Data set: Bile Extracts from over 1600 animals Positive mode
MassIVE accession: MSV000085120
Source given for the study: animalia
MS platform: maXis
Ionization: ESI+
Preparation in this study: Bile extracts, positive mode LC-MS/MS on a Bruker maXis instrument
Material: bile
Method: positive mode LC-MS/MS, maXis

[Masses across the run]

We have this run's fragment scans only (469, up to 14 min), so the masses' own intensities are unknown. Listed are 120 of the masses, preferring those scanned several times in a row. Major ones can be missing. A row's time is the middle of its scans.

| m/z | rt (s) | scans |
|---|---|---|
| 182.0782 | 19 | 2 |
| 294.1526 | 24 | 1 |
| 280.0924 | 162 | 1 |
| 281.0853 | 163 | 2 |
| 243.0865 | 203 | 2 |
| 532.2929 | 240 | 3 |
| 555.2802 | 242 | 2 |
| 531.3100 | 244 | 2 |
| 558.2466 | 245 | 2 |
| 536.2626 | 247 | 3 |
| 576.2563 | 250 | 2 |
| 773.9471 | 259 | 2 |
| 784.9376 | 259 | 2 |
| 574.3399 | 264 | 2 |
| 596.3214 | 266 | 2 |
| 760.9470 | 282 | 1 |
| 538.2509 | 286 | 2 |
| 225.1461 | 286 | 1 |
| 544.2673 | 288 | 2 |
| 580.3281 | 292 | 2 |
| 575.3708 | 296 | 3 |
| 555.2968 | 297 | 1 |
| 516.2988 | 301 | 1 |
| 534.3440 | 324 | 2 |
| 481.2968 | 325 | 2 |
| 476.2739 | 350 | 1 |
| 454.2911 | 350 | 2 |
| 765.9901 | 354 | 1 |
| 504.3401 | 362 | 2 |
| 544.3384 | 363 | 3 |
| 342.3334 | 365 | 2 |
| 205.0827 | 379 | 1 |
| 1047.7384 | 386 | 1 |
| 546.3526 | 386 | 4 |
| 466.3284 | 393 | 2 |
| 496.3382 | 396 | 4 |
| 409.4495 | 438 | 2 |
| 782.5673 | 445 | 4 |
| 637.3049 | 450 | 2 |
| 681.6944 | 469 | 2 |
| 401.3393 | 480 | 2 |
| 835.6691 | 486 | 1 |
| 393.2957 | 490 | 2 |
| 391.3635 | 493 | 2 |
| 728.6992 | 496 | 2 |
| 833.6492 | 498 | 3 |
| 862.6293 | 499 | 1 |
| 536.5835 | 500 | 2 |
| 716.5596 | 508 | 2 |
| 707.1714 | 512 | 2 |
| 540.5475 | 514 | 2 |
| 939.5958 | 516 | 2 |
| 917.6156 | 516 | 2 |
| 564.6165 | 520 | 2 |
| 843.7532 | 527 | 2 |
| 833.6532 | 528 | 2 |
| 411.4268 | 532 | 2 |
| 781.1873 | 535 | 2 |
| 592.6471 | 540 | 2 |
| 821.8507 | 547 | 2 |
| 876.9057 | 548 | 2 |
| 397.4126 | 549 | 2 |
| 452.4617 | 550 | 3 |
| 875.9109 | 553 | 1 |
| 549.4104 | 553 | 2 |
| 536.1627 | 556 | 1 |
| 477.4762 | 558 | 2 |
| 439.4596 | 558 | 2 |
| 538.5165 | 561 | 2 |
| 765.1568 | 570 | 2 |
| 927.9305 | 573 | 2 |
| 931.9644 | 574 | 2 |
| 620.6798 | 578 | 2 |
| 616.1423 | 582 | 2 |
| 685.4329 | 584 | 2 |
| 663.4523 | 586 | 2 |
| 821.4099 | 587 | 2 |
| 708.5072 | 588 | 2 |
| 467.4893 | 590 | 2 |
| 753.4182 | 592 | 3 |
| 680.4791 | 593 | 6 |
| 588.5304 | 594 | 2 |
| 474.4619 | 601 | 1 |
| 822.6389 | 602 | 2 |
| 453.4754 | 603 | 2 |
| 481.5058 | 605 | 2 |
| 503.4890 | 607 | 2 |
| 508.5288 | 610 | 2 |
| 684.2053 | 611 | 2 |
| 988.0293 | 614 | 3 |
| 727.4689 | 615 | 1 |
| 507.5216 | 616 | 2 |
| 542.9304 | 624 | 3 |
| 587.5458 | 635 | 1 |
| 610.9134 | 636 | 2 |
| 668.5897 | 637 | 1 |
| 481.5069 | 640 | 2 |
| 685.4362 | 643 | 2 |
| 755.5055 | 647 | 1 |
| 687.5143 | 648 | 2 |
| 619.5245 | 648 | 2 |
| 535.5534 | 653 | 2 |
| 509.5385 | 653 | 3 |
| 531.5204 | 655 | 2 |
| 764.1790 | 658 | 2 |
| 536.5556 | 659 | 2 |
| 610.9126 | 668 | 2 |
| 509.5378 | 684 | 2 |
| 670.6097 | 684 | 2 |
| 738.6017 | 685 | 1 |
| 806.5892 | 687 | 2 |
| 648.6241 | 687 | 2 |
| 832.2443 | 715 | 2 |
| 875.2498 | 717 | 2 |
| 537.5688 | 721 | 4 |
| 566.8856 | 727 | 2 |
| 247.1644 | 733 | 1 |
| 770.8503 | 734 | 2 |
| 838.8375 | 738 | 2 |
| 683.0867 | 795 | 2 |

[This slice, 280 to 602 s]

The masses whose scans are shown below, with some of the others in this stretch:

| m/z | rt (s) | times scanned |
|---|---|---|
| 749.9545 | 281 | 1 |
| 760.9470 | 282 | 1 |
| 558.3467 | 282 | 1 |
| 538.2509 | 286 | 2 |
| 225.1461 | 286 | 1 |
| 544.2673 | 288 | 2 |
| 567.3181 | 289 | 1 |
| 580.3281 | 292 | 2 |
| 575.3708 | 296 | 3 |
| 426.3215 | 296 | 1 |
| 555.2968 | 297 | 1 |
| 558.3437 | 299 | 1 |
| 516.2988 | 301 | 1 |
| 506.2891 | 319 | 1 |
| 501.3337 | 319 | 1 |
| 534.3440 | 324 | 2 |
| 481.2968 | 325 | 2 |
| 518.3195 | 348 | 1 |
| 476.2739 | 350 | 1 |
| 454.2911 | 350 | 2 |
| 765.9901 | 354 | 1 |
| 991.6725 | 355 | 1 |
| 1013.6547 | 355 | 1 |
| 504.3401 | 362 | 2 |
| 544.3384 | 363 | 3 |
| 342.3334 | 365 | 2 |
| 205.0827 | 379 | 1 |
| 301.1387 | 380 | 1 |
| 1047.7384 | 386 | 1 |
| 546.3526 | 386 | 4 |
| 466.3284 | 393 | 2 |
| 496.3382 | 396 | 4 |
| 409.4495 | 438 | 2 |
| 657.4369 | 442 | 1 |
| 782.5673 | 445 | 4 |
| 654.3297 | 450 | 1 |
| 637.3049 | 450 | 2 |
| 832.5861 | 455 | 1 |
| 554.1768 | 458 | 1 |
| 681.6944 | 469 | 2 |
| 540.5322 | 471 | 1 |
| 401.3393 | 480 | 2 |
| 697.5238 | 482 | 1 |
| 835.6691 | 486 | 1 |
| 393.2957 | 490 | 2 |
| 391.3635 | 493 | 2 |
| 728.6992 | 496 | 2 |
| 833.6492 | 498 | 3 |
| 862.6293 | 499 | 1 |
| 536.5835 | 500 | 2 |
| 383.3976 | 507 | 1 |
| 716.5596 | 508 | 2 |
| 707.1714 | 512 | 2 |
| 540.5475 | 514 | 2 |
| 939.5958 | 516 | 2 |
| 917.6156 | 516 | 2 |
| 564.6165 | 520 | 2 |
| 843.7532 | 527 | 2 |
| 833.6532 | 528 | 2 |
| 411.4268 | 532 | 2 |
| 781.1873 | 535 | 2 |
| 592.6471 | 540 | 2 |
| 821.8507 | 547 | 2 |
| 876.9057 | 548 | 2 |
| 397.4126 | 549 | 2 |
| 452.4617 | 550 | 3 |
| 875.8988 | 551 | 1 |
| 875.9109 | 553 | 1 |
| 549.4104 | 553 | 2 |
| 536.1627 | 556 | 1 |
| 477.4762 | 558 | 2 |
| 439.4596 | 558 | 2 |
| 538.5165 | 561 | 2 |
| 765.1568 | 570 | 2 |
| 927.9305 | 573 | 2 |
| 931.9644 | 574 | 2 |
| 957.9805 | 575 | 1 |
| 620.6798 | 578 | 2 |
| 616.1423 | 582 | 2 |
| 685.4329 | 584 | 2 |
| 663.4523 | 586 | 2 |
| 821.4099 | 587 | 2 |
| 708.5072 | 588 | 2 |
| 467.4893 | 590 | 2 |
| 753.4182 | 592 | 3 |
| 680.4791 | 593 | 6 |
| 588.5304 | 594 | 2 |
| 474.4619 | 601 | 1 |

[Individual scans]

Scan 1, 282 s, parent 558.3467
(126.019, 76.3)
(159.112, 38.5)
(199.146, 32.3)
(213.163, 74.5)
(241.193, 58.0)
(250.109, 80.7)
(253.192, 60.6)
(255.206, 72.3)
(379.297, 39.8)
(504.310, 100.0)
C29H52NO7S+; most likely C29H51NO7S as [M+H]+. No structure assigned. Estimated probability 0.81.
Peaks:
- 126.019 = C5H4NO3+
- 213.163 = C16H21+
- 241.193 = C18H25+
- 250.109 = C10H20NO4S+
- 379.297 = C27H39O+
Ranked candidates for C29H51NO7S [M+H]+:
- CC(CCCC(C)C1C(O)CC2C3C(O)CC4CC(O)CCC4(C)C3CCC21C)C(=O)NCCS(=O)(=O)O (in silico) 0.11
- CC(CCCC(C)C1CCC2C3C(O)CC4CC(O)CCC4(C)C3CC(O)C12C)C(=O)NCCS(=O)(=O)O 0.11
- CC(CCCC(C)C1CCC2C3C(O)CC4CC(O)CC(O)C4(C)C3CCC12C)C(=O)NCCS(=O)(=O)O 0.04
- something else 0.74

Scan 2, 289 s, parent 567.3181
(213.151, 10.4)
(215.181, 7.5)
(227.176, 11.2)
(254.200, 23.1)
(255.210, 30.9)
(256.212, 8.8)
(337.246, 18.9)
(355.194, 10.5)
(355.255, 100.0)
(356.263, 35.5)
Tentative composition C30H47O10+. This scan alone may not settle the call.

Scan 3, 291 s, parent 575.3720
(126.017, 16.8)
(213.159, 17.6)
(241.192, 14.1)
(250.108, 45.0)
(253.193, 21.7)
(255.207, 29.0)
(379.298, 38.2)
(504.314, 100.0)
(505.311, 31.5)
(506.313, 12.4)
Tentatively CC(CCCC(C)C1CCC2C3C(O)CC4CC(O)CCC4(C)C3CC(O)C12C)C(=O)NCCS(=O)(=O)O or a related isomer (C29H51NO7S, [M+NH4]+). Estimated probability 0.52.
Peaks:
- 213.159 = C11H21N2O2+
- 241.192 = C13H25N2O2+
- 250.108 = C13H16NO4+
- 253.193 = C19H25+
- 255.207 = C14H27N2O2+
- 504.314 = C29H46NO4S+
- 505.311 = C28H45N2O4S+
Ranked candidates for C29H51NO7S [M+NH4]+:
- CC(CCCC(C)C1CCC2C3C(O)CC4CC(O)CCC4(C)C3CC(O)C12C)C(=O)NCCS(=O)(=O)O 0.15
- CC(CCCC(C)C1C(O)CC2C3C(O)CC4CC(O)CCC4(C)C3CCC21C)C(=O)NCCS(=O)(=O)O (in silico) 0.05
- something else 0.80

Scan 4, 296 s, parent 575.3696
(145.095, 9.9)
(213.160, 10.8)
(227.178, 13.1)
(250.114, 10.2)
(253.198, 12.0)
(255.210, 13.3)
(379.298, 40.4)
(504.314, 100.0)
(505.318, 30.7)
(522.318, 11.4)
C29H55N2O7S+; most likely C29H51NO7S as [M+NH4]+. No structure assigned. Estimated probability 0.95. Class: Steroids and steroid derivatives.
Peaks:
- 213.160 = C11H21N2O2+
- 227.178 = C17H23+
- 253.198 = C16H29S+
- 255.210 = C19H27+
- 504.314 = C29H46NO4S+
Ranked candidates for C29H51NO7S [M+NH4]+:
- CC(CCCC(C)C1CCC2C3C(O)CC4CC(O)CCC4(C)C3CC(O)C12C)C(=O)NCCS(=O)(=O)O 0.47
- something else 0.53

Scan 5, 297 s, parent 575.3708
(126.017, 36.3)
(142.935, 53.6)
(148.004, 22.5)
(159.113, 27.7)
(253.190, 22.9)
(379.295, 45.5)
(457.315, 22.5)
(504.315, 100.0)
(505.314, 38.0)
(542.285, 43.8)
Tentative composition C29H55N2O7S+. Estimated probability 0.64.
Peaks:
- 159.113 = C7H15N2O2+
- 253.190 = C14H25N2O2+
- 379.295 = C22H39N2O3+
- 457.315 = C25H45O7+
- 504.315 = C29H46NO4S+
Ranked candidates for C29H51NO7S [M+NH4]+:
- CC(CCCC(C)C1CCC2C3C(O)CC4CC(O)CCC4(C)C3CC(O)C12C)C(=O)NCCS(=O)(=O)O 0.37
- CC(CCC(=O)N(CCS(=O)(=O)O)C(C)C)C1CCC2C3C(O)CC4CC(O)CCC4(C)C3CC(O)C12C 0.04
- something else 0.59

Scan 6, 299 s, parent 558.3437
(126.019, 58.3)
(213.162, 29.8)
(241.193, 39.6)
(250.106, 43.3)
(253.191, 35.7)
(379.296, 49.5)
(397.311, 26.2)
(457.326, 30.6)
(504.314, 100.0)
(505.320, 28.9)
Elutes with scan 3, and together they fit one molecule, C29H51NO7S, as [M+NH4]+ there and [M+H]+ here. The ion is then C29H52NO7S+.
Peaks:
- 126.019 = C5H4NO3+
- 241.193 = C18H25+
- 250.106 = C13H16NO4+
- 504.314 = C29H46NO4S+ loss of 3 H2O
Ranked candidates for C29H51NO7S [M+H]+:
- CC(CCCC(C)C1CCC2C3C(O)CC4CC(O)CCC4(C)C3CC(O)C12C)C(=O)NCCS(=O)(=O)O 0.20
- CC(CCCC(C)C1CCC2C3C(O)CC4CC(O)CC(O)C4(C)C3CCC12C)C(=O)NCCS(=O)(=O)O 0.06
- CCC1C(O)C2C(CC(O)C3(C)C(C(C)CC(C)C(=O)NCCS(=O)(=O)O)CCC23)C2(C)CCC(O)CC12 (in silico) 0.03
- something else 0.71

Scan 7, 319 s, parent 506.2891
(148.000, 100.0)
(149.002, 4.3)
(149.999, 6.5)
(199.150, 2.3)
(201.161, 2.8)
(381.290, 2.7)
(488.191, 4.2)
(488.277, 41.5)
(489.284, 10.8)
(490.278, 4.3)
C26H45NNaO5S+; most likely C26H45NO5S as [M+Na]+. No structure assigned. Estimated probability 0.98.
Peaks:
- 148.000 = C5H3NNaO3+
- 149.999 = C5H5NNaOS+
Ranked candidates for C26H45NO5S [M+Na]+:
- CC(CCC(=O)NCCS(=O)(=O)O)C1CCC2C3C(O)CC4CCCCC4(C)C3CCC12C 0.08
- CC(CCC(=O)NCCS(=O)(=O)O)C1CCC2C3CCC4CC(O)CCC4(C)C3CC(C)C12 0.04
- something else 0.88

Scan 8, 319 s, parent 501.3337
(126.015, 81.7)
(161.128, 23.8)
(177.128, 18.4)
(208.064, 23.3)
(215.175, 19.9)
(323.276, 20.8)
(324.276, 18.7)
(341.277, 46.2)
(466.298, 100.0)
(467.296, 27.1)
Elutes with scan 7, and the two masses fit one molecule, C26H45NO5S, as [M+Na]+ there and [M+NH4]+ here. [M+NH4]+ of C26H45NO5S; probably Taurolithocholic acid, CC(CCC(=O)NCCS(=O)(=O)O)C1CCC2C3CCC4CC(O)CCC4(C)C3CCC12C or a near isomer. Estimated probability 0.74.
Peaks:
- 161.128 = C7H17N2O2+
- 177.128 = C12H17O+
- 208.064 = C7H14NO4S+
- 215.175 = C11H23N2O2+
- 323.276 = C21H39S+
- 341.277 = C19H37N2O3+
- 466.298 = C26H44NO4S+ loss of H2O + NH3
Ranked candidates for C26H45NO5S [M+NH4]+:
- Taurolithocholic acid, CC(CCC(=O)NCCS(=O)(=O)O)C1CCC2C3CCC4CC(O)CCC4(C)C3CCC12C 0.17
- CC(CCC(=O)NCCS(=O)(=O)O)C1CCC2C3CCC4CCCCC4(C)C3CC(O)C12C (in silico) 0.09
- CC(CCC(=O)NCCS(=O)(=O)O)C1CCC2C3C(O)CC4CCCCC4(C)C3CCC12C 0.03
- something else 0.71

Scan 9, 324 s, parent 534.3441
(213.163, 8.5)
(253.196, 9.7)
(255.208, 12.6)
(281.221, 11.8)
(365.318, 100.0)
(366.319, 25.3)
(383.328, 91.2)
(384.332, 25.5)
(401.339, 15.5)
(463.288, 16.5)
Composition C27H52NO7S+; not identified further. This scan alone may not settle the call.

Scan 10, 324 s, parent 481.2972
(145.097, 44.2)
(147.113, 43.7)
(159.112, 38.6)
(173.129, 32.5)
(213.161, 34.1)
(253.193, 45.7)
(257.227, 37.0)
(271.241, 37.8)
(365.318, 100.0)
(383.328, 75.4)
Composition C27H45O5S+; not identified further. This scan alone may not settle the call. Much of the strong signal is not assigned to this ion.

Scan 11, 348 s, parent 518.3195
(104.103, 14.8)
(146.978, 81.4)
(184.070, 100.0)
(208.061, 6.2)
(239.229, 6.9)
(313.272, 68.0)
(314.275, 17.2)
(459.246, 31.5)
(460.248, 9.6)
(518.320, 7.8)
Composition C24H50NNaO7P+; not identified further. Estimated probability 1.00.
Peaks:
- 313.272 = C19H37O3+
- 459.246 = C21H41NaO7P+ loss of C3H9N
- 518.320 = C24H50NNaO7P+ (precursor)

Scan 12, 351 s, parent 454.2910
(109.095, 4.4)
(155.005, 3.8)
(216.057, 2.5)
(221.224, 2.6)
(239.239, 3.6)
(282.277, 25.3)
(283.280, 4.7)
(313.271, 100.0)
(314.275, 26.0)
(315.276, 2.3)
lysophosphatidylethanolamine; LPE 16:0; C21H44NO7P; [M+H]+.
Peaks:
- 282.277 = C18H36NO+

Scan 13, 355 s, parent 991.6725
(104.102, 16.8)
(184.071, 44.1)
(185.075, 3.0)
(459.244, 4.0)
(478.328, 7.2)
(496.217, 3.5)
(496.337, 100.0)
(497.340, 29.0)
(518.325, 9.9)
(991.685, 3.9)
Composition C48H101N2O14P2+; not identified further. Estimated probability 0.98.

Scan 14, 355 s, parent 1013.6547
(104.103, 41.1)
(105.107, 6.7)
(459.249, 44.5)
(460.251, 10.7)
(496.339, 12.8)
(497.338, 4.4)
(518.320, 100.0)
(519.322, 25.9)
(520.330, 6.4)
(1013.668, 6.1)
Composition C48H100N2NaO14P2+; not identified further. Estimated probability 0.99. Class: Glycerophospholipids.

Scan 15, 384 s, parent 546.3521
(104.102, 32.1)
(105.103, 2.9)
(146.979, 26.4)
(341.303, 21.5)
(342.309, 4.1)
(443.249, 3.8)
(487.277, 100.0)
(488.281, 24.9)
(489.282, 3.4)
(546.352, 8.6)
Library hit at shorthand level: LPC 18:0 | C26H54NO7P | [M+Na]+.
Peaks:
- 341.303 = C21H41O3+
- 487.277 = C23H45NaO7P+ loss of C3H9N
- 546.352 = C26H54NNaO7P+ (precursor)

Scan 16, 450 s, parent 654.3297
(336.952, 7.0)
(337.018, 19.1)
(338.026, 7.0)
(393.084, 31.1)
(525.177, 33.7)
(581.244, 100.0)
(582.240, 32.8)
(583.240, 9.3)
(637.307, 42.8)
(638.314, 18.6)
Tentative composition C33H54NO8P2+. This spectrum alone may not be enough to confirm it. Estimated probability 0.61.
Peaks:
- 393.084 = C15H23O8P2+
- 525.177 = C25H35O8P2+
- 581.244 = C29H43O8P2+ loss of C4H11N
- 582.240 = C28H42NO8P2+ loss of C5H12
- 637.307 = C33H51O8P2+ loss of NH3

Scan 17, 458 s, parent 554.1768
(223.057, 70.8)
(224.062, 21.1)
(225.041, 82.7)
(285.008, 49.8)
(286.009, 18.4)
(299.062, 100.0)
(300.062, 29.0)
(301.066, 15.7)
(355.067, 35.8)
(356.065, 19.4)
Reads as siloxane background ion. Estimated probability 0.95.

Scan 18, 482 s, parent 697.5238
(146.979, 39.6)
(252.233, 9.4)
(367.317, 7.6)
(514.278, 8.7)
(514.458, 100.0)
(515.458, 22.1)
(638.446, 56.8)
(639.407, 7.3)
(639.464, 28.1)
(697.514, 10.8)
C37H75N2NaO6P+; most likely C37H75N2O6P as [M+Na]+. No structure assigned. Estimated probability 0.95.
Peaks:
- 252.233 = C16H30NO+
- 367.317 = C21H44NaO3+

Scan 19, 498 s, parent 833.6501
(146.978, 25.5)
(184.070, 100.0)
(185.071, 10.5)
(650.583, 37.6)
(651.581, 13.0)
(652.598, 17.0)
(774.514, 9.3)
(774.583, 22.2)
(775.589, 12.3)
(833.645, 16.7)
Composition C47H91N2NaO6P+; not identified further.

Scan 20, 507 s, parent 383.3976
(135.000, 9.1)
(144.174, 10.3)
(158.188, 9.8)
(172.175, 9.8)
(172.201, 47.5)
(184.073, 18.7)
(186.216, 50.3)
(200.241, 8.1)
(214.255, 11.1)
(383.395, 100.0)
By mass alone: 144.174 C9H22N+. No formula scored well. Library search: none.

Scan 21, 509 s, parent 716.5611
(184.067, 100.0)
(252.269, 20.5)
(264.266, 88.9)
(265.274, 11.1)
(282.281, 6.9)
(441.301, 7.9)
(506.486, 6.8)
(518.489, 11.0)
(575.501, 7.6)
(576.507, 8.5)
Composition C40H78NO9+; not identified further. This scan alone may not settle the call.

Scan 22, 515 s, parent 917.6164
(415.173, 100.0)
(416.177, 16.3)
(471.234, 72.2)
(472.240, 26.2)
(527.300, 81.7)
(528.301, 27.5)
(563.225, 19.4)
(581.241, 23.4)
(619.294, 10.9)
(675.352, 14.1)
Tentatively CC(C)(C)c1cc(CCC(=O)OCC(CO)(COC(=O)CCc2cc(C(C)(C)C)c(O)c(C(C)(C)C)c2)COC(=O)CCc2cc(C(C)(C)C)c(O)c(C(C)(C)C)c2)cc(C(C)(C)C)c1O (C56H84O10, [M+H]+). This scan alone may not settle the call. Estimated probability 0.52.
Peaks:
- 415.173 = C23H27O7+
- 527.300 = C31H43O7+
- 563.225 = C32H35O9+
- 675.352 = C40H51O9+
Ranked candidates for C56H84O10 [M+H]+:
- CC(C)(C)c1cc(CCC(=O)OCC(CO)(COC(=O)CCc2cc(C(C)(C)C)c(O)c(C(C)(C)C)c2)COC(=O)CCc2cc(C(C)(C)C)c(O)c(C(C)(C)C)c2)cc(C(C)(C)C)c1O 0.52
- something else 0.48

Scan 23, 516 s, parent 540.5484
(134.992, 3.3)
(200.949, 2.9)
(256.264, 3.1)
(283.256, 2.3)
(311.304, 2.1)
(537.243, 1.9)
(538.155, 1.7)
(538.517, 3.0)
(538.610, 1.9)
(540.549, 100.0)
Reads as inorganic or metal-containing ion. This scan alone may not settle the call. Estimated probability 0.69.

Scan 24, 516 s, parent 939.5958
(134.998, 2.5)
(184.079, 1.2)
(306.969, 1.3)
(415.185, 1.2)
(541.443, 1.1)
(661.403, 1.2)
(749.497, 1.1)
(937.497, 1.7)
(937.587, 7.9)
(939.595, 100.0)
Comes out with scan 22, and together they fit one molecule, C56H84O10, as [M+H]+ there and [M+Na]+ here. From this scan alone: Tentative composition C51H88O13P+. This scan alone may not settle the call.

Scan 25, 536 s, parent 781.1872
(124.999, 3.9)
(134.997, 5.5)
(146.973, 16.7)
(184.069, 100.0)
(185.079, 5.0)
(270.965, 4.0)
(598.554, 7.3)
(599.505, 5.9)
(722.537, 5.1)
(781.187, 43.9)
Reads as siloxane background ion. This scan alone may not settle the call. Estimated probability 0.93.

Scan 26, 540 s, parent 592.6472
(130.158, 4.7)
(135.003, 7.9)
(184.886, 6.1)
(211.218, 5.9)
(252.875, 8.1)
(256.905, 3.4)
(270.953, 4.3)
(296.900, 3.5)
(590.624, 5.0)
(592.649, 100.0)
Reads as inorganic or metal-containing ion. Estimated probability 0.65.

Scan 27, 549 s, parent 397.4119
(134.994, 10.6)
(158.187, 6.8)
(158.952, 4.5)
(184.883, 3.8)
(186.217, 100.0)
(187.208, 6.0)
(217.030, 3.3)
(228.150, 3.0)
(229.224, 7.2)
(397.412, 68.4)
Tentative composition C25H53N2O+. This scan alone may not settle the call. Much of the strong signal is not assigned to this ion.

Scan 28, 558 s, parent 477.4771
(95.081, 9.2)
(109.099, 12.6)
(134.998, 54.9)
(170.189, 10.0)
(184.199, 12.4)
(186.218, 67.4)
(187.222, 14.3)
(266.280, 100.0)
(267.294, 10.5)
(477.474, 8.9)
Tentative composition C31H61N2O+. This scan alone may not settle the call. Much of the strong signal is not assigned to this ion.

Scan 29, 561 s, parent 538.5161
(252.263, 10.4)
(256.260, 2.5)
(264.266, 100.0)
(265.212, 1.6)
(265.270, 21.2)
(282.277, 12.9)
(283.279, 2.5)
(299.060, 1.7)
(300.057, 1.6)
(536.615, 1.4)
The fragments point to ceramide: Cer 18:1;O2/16:0, C34H67NO3, [M+H]+.
Peaks:
- 282.277 = C18H36NO+

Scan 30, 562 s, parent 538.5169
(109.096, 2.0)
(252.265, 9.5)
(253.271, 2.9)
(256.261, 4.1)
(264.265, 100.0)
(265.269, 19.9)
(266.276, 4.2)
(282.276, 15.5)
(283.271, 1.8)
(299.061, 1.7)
Composition C34H68NO3+; not identified further. This scan alone may not settle the call. Much of the strong signal is not assigned to this ion.

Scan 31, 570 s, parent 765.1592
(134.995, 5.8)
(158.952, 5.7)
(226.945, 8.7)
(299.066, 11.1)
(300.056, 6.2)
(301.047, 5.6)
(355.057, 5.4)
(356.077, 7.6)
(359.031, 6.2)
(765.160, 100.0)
Reads as siloxane background ion. This scan alone may not settle the call. Estimated probability 0.91.

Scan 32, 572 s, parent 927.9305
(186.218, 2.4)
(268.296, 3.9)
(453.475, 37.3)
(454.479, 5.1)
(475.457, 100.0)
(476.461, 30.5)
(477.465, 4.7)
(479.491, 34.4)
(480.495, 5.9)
Tentative composition C58H120N4NaO2+. This ion alone may not settle the call. Estimated probability 0.71.
Peaks:
- 453.475 = C29H61N2O+
- 475.457 = C29H60N2NaO+
- 479.491 = C31H63N2O+

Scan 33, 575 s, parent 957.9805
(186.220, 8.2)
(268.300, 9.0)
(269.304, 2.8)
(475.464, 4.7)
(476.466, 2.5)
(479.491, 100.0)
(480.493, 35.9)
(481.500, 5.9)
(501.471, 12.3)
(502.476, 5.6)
Tentative composition C62H125N4O2+. This ion alone may not settle the call. Estimated probability 0.67.
Peaks:
- 268.300 = C18H38N+
- 475.464 = C31H59N2O+
- 479.491 = C31H63N2O+

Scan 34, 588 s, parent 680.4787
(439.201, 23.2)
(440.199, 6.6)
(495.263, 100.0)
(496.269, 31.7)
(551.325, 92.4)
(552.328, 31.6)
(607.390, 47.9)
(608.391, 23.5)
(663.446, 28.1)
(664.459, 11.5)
Likely Tris(2,4-di-tert-butylphenyl)phosphate, CC(C)(C)c1ccc(OP(=O)(Oc2ccc(C(C)(C)C)cc2C(C)(C)C)Oc2ccc(C(C)(C)C)cc2C(C)(C)C)c(C(C)(C)C)c1 (C42H63O4P, [M+NH4]+). Estimated probability 0.80.
Peaks:
- 439.201 = C26H32O4P+
- 440.199 = C25H31NO4P+
- 495.263 = C30H40O4P+
- 551.325 = C34H48O4P+
- 607.390 = C38H56O4P+ loss of C4H11N
- 664.459 = C42H65O4P+•
Ranked candidates for C42H63O4P [M+NH4]+:
- Tris(2,4-di-tert-butylphenyl)phosphate, CC(C)(C)c1ccc(OP(=O)(Oc2ccc(C(C)(C)C)cc2C(C)(C)C)Oc2ccc(C(C)(C)C)cc2C(C)(C)C)c(C(C)(C)C)c1 0.80
- something else 0.20

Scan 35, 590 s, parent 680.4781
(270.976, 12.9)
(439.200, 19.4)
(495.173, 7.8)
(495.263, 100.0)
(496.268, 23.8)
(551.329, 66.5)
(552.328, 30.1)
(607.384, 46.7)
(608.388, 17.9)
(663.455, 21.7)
Likely Tris(2,4-di-tert-butylphenyl)phosphate, CC(C)(C)c1ccc(OP(=O)(Oc2ccc(C(C)(C)C)cc2C(C)(C)C)Oc2ccc(C(C)(C)C)cc2C(C)(C)C)c(C(C)(C)C)c1 (C42H63O4P, [M+NH4]+). Estimated probability 0.78.
Peaks:
- 439.200 = C26H32O4P+
- 495.263 = C30H40O4P+
- 551.329 = C34H48O4P+
- 663.455 = C42H64O4P+ loss of NH3
Ranked candidates for C42H63O4P [M+NH4]+:
- Tris(2,4-di-tert-butylphenyl)phosphate, CC(C)(C)c1ccc(OP(=O)(Oc2ccc(C(C)(C)C)cc2C(C)(C)C)Oc2ccc(C(C)(C)C)cc2C(C)(C)C)c(C(C)(C)C)c1 0.78
- something else 0.22

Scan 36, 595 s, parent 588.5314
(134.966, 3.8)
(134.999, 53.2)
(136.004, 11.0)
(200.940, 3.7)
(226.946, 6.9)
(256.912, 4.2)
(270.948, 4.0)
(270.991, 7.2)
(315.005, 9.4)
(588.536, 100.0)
Tentative composition C38H70NO3+. This scan alone may not settle the call.

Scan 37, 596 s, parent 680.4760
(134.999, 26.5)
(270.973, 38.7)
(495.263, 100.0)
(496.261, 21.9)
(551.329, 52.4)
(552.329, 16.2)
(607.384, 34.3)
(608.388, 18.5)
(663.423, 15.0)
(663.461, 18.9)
Tentative composition C42H67NO4P+. This scan alone may not settle the call. Estimated probability 0.84.
Peaks:
- 495.263 = C30H40O4P+
- 496.261 = C29H39NO4P+
- 551.329 = C34H48O4P+
- 608.388 = C37H55NO4P+ loss of C5H12

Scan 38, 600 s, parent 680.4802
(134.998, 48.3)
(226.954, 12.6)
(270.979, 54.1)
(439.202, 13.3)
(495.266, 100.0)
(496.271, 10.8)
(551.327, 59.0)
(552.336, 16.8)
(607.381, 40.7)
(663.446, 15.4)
Likely Tris(2,4-di-tert-butylphenyl)phosphate, CC(C)(C)c1ccc(OP(=O)(Oc2ccc(C(C)(C)C)cc2C(C)(C)C)Oc2ccc(C(C)(C)C)cc2C(C)(C)C)c(C(C)(C)C)c1 (C42H63O4P, [M+NH4]+). This scan alone may not settle the call. Estimated probability 0.72.
Peaks:
- 439.202 = C26H32O4P+
- 495.266 = C30H40O4P+
- 551.327 = C34H48O4P+
- 552.336 = C34H49O4P+•
Ranked candidates for C42H63O4P [M+NH4]+:
- Tris(2,4-di-tert-butylphenyl)phosphate, CC(C)(C)c1ccc(OP(=O)(Oc2ccc(C(C)(C)C)cc2C(C)(C)C)Oc2ccc(C(C)(C)C)cc2C(C)(C)C)c(C(C)(C)C)c1 0.72
- something else 0.28

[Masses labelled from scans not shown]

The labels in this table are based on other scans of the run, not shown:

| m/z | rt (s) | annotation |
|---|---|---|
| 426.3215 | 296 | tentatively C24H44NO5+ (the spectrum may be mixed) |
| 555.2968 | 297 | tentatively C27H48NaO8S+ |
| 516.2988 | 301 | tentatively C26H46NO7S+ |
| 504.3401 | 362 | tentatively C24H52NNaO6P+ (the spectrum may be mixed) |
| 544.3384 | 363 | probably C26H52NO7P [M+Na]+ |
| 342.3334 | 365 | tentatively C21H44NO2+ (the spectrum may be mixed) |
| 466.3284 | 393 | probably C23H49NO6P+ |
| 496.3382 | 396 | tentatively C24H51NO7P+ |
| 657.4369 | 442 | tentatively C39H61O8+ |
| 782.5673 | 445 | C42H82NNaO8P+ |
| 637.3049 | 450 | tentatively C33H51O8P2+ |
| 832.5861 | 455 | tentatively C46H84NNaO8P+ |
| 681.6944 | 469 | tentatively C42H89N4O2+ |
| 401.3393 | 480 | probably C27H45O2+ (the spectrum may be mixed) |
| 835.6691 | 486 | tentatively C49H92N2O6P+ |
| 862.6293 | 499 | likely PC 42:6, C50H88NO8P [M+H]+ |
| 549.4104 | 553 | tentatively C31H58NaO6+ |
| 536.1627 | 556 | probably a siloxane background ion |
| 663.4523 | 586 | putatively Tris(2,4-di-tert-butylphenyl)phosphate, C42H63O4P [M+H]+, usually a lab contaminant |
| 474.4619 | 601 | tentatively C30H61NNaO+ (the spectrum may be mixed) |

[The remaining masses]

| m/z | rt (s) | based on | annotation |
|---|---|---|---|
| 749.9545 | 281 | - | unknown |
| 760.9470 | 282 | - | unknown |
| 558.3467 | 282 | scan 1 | probably C29H51NO7S [M+H]+ |
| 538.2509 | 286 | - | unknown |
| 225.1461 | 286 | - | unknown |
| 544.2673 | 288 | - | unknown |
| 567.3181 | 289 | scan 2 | tentatively C30H47O10+ |
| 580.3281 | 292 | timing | probably [M+Na]+ of the molecule that gives 575.3708 (C29H51NO7S) |
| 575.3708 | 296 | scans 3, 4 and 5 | tentatively CC(CCCC(C)C1CCC2C3C(O)CC4CC(O)CCC4(C)C3CC(O)C12C)C(=O)NCCS(=O)(=O)O or an isomer, C29H51NO7S [M+NH4]+ |
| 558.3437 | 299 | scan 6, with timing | probably [M+H]+ of the molecule that gives 575.3708 (C29H51NO7S) |
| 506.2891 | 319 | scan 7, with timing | probably [M+Na]+ of the molecule that gives 501.3337 (likely Taurolithocholic acid or an isomer) |
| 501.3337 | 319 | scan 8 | likely Taurolithocholic acid or an isomer, C26H45NO5S [M+NH4]+ |
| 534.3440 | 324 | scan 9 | probably C27H52NO7S+ |
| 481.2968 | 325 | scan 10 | probably C27H45O5S+ (the spectrum may be mixed) |
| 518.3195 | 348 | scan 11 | C24H50NNaO7P+ |
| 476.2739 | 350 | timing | probably [M+Na]+ of the molecule that gives 454.2911 (LPE 16:0) |
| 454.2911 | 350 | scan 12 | LPE 16:0, C21H44NO7P [M+H]+ |
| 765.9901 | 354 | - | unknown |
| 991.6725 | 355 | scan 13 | C48H101N2O14P2+ |
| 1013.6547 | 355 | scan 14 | C48H100N2NaO14P2+ |
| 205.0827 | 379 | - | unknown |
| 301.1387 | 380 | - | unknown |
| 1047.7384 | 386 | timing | probably [2M+H]+ of the molecule that gives 546.3526 (putatively LPC 18:0) |
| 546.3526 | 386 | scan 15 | putatively LPC 18:0, C26H54NO7P [M+Na]+ |
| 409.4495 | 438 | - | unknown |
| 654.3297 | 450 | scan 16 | tentatively C33H54NO8P2+ |
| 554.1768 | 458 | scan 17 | probably a siloxane background ion |
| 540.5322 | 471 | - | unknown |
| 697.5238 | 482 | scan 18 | probably C37H75N2O6P [M+Na]+ |
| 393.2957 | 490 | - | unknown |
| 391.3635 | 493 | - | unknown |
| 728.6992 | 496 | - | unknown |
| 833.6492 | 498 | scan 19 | probably C47H91N2NaO6P+ |
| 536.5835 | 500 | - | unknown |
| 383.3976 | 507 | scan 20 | unknown |
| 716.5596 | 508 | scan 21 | probably C40H78NO9+ |
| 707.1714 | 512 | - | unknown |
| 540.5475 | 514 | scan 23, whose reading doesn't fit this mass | unknown |
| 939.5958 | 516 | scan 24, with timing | tentatively C51H88O13P+, though it may just be [M+Na]+ of the molecule that gives 917.6156 (C56H84O10), usually a lab contaminant |
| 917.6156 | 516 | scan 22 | tentatively CC(C)(C)c1cc(CCC(=O)OCC(CO)(COC(=O)CCc2cc(C(C)(C)C)c(O)c(C(C)(C)C)c2)COC(=O)CCc2cc(C(C)(C)C)c(O)c(C(C)(C)C)c2)cc(C(C)(C)C)c1O, C56H84O10 [M+H]+, usually a lab contaminant |
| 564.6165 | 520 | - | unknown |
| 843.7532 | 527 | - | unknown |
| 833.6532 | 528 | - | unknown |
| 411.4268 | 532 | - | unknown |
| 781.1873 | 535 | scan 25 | probably a siloxane background ion |
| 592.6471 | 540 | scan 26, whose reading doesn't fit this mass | unknown |
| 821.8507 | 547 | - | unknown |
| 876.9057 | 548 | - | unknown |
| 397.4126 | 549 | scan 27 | tentatively C25H53N2O+ (the spectrum may be mixed) |
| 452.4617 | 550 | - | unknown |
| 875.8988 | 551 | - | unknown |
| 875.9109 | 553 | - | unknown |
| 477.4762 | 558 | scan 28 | tentatively C31H61N2O+ (the spectrum may be mixed) |
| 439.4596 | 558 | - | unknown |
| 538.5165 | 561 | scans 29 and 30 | Cer 18:1;O2/16:0, C34H67NO3 [M+H]+ |
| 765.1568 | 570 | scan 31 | probably a siloxane background ion |
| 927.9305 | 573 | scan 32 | tentatively C58H120N4NaO2+ |
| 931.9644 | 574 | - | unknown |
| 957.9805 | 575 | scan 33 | tentatively C62H125N4O2+ |
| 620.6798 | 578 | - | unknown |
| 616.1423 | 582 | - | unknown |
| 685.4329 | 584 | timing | probably [M+Na]+ of the molecule that gives 663.4523 (putatively Tris(2,4-di-tert-butylphenyl)phosphate), usually a lab contaminant |
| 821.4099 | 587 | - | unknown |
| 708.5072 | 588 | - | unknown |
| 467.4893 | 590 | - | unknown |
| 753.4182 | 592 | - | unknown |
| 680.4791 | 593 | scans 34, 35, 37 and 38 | likely Tris(2,4-di-tert-butylphenyl)phosphate, C42H63O4P [M+NH4]+, usually a lab contaminant |
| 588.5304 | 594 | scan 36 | tentatively C38H70NO3+ |

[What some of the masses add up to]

- At 296 s, 3 masses probably come from one molecule, tentatively CC(CCCC(C)C1CCC2C3C(O)CC4CC(O)CCC4(C)C3CC(O)C12C)C(=O)NCCS(=O)(=O)O or an isomer (C29H51NO7S): 575.3708 [M+NH4]+, 558.3437 [M+H]+ and 580.3281 [M+Na]+.
- At 319 s, 2 masses probably come from one molecule, likely Taurolithocholic acid or an isomer (C26H45NO5S): 501.3337 [M+NH4]+ and 506.2891 [M+Na]+.
- At 350 s, 2 masses probably come from one molecule, LPE 16:0 (C21H44NO7P): 454.2911 [M+H]+ and 476.2739 [M+Na]+.
- At 386 s, 2 masses probably come from one molecule, putatively LPC 18:0 (C26H54NO7P): 546.3526 [M+Na]+ and 1047.7384 [2M+H]+.
- At 586 s, 2 masses probably come from one molecule, putatively Tris(2,4-di-tert-butylphenyl)phosphate (C42H63O4P), usually a lab contaminant: 663.4523 [M+H]+ and 685.4329 [M+Na]+.